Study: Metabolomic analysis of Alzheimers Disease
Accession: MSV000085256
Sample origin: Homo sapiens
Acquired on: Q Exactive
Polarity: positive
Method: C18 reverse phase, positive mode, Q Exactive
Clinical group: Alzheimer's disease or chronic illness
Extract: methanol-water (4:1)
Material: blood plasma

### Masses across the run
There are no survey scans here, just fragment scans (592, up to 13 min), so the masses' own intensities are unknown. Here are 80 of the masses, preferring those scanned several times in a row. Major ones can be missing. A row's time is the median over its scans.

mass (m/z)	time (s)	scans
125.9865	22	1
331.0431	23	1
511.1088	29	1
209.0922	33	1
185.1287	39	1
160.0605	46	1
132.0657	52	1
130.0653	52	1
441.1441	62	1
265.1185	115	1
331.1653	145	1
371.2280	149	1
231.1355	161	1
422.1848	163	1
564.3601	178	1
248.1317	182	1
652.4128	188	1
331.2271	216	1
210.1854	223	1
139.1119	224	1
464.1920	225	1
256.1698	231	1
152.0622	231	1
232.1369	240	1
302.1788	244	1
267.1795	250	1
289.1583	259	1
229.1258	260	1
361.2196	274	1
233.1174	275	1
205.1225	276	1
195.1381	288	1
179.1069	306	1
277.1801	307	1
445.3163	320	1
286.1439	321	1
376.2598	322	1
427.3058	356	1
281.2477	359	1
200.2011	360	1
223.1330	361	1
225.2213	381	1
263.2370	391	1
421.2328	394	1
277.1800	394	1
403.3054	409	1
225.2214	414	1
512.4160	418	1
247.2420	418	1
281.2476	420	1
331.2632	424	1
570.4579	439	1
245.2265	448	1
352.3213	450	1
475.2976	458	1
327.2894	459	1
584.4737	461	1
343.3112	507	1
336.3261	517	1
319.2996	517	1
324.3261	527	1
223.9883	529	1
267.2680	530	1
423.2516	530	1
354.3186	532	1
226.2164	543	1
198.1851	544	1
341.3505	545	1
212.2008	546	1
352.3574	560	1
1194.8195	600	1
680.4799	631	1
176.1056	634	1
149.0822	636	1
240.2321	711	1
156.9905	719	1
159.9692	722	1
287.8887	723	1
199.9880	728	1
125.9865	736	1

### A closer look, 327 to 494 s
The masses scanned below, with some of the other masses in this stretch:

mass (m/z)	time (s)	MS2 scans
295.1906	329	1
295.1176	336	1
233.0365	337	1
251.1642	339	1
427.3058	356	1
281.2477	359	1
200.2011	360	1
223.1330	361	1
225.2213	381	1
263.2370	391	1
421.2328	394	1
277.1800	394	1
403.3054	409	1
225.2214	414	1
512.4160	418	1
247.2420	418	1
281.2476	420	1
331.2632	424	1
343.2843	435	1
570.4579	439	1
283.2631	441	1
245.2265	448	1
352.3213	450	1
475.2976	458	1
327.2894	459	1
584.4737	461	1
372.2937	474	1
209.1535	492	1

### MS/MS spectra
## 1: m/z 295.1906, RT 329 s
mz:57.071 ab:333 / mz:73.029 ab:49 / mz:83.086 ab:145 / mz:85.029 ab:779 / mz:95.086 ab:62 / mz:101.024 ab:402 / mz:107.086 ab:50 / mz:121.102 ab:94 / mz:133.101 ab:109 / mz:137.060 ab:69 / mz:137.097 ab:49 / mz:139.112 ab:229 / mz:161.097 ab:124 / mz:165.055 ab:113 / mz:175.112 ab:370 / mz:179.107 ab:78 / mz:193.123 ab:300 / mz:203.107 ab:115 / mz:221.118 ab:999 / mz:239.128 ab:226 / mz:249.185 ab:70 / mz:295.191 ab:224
Peaks explained: 221.118 C13H17O3+, 85.029 C4H5O2+. C17H27O4+; most likely C17H26O4 as [M+H]+. No structure assigned. Estimated probability 0.88.

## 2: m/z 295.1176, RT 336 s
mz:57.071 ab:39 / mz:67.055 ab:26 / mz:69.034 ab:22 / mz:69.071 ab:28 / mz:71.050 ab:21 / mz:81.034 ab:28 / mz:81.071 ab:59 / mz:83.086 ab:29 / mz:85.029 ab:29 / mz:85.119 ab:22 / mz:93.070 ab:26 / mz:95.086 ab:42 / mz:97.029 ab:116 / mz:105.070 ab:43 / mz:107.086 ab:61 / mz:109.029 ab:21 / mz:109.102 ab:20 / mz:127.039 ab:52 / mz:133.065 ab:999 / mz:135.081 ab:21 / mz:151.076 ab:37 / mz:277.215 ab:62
Peaks explained: 133.065 C9H9O+, 97.029 C5H5O2+. Composition C15H19O6+; not identified further. Estimated probability 1.00.

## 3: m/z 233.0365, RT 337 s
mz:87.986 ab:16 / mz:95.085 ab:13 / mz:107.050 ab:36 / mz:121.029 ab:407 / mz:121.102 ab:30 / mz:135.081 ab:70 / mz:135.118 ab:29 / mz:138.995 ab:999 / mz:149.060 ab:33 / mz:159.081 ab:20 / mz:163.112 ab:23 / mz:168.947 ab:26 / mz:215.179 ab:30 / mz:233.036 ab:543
Peaks explained: 138.995 C7H4ClO+, 121.029 C7H5O2+. C13H10ClO2+; most likely C13H9ClO2 as [M+H]+. No structure assigned. Estimated probability 0.97. Class: Benzene and substituted derivatives.

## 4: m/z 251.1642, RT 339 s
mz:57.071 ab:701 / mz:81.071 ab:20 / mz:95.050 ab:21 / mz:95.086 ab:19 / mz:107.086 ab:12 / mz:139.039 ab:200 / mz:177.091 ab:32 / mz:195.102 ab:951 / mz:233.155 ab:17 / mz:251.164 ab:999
Fragment formulas: 195.102 C11H15O3+, 139.039 C7H7O3+, 57.071 C4H9+. Putatively 3,5-Di-Tert-Butyl-4-Hydroxybenzoic Acid (C15H22O3, [M+H]+): CC(C)(C)c1cc(C(=O)O)cc(C(C)(C)C)c1O

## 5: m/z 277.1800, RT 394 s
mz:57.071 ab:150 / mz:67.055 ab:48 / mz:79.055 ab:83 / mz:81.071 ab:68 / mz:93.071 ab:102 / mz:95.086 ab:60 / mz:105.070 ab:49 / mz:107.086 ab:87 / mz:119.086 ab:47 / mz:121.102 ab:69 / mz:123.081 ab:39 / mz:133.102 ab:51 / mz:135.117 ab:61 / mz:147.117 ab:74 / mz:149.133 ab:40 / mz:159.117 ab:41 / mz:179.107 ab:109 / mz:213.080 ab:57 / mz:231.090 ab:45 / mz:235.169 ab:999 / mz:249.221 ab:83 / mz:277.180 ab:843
Fragment formulas: 235.169 C15H23O2+, 179.107 C11H15O2+, 93.071 C7H9+, 57.071 C4H9+. Composition C17H25O3+; not identified further. Estimated probability 1.00.

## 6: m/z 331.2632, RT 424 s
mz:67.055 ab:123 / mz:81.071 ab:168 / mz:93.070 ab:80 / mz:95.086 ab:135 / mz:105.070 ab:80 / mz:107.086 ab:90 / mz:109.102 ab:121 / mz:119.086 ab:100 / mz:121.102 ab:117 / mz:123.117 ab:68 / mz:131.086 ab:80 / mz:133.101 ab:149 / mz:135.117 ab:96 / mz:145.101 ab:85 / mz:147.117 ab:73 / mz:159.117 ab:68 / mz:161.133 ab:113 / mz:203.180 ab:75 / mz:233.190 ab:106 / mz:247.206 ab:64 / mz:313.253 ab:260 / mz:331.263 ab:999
Fragments: 313.253 C22H33O+, 133.101 C10H13+, 109.102 C8H13+, 95.086 C7H11+, 81.071 C6H9+, 67.055 C5H7+. Composition C22H35O2+; not identified further. Estimated probability 1.00.

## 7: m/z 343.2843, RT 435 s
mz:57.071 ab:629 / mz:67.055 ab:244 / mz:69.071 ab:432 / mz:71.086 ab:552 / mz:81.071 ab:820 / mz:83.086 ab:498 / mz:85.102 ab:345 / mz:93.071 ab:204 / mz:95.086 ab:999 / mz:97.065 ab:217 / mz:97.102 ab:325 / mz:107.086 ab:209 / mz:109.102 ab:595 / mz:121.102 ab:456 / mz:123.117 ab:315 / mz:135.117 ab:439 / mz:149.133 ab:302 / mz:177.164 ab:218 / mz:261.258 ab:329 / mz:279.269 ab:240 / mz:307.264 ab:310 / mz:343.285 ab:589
Assigned product ions: 95.086 C7H11+, 81.071 C6H9+. C20H39O4+; most likely C20H38O4 as [M+H]+. No structure assigned. Estimated probability 0.99.
Chance of each structure for C20H38O4 [M+H]+:
Eicosanedioic acid, O=C(O)CCCCCCCCCCCCCCCCCCC(=O)O: 42%
other: 58%

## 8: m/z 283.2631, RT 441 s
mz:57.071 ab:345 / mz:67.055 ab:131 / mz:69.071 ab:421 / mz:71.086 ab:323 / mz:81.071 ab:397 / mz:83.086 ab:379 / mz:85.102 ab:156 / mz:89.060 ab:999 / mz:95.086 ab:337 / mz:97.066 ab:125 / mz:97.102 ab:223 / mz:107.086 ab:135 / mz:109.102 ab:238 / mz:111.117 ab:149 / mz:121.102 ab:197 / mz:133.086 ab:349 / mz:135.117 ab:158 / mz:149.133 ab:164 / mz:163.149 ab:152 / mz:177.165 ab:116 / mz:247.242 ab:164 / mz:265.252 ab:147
Assigned ions: 83.086 C6H11+, 81.071 C6H9+, 69.071 C5H9+. Composition C18H35O2+; not identified further. Estimated probability 1.00. Class: Fatty Acyls.

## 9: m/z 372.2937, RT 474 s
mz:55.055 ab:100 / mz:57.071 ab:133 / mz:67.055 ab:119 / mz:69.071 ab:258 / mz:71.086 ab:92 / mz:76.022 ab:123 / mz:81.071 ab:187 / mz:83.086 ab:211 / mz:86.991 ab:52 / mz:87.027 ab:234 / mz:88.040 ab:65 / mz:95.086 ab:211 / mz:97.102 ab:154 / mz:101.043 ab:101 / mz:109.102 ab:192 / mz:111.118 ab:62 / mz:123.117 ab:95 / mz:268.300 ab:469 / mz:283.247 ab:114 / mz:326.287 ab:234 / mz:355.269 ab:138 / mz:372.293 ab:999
C21H42NO2S+; most likely C21H41NO2S as [M+H]+. No structure assigned. Estimated probability 0.91. Class: Carboxylic acids and derivatives.
Chance of each structure for C21H41NO2S [M+H]+:
CCCCCCCCCCCCCCCCCC1NC(C(=O)O)CS1 (in silico): 20%
other: 80%

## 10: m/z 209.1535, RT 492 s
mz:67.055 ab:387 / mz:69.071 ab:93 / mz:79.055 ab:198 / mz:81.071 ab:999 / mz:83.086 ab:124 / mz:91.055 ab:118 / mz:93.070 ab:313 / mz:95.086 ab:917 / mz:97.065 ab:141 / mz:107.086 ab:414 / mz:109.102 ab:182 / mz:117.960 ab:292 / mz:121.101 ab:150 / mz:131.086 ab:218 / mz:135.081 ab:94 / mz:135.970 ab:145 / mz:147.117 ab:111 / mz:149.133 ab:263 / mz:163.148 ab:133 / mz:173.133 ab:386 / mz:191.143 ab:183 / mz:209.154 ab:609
Assigned product ions: 107.086 C8H11+, 95.086 C7H11+, 81.071 C6H9+, 67.055 C5H7+. Composition C13H21O2+; not identified further. Estimated probability 1.00.

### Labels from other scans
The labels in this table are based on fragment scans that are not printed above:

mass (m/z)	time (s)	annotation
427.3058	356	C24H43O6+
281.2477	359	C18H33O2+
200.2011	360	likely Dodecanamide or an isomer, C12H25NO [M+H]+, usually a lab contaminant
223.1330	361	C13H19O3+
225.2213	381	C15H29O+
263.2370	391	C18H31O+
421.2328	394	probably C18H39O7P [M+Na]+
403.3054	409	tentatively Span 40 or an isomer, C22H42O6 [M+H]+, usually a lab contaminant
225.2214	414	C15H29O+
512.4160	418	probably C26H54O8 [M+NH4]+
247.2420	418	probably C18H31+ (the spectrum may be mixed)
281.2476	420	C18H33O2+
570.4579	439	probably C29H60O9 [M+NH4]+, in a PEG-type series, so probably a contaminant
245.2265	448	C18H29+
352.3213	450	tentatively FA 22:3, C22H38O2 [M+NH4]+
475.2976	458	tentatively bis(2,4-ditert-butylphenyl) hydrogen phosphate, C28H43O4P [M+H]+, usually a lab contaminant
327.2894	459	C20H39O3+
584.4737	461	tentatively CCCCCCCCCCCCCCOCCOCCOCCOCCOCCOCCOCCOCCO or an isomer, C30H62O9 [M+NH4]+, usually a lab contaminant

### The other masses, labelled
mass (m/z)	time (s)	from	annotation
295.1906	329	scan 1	probably C17H26O4 [M+H]+
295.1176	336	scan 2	C15H19O6+
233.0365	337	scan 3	probably C13H9ClO2 [M+H]+
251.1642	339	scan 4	putatively 3,5-Di-Tert-Butyl-4-Hydroxybenzoic Acid, C15H22O3 [M+H]+, usually a lab contaminant
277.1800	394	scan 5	C17H25O3+
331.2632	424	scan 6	C22H35O2+
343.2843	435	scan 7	probably C20H38O4 [M+H]+
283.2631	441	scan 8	C18H35O2+
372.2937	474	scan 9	probably C21H41NO2S [M+H]+
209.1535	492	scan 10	C13H21O2+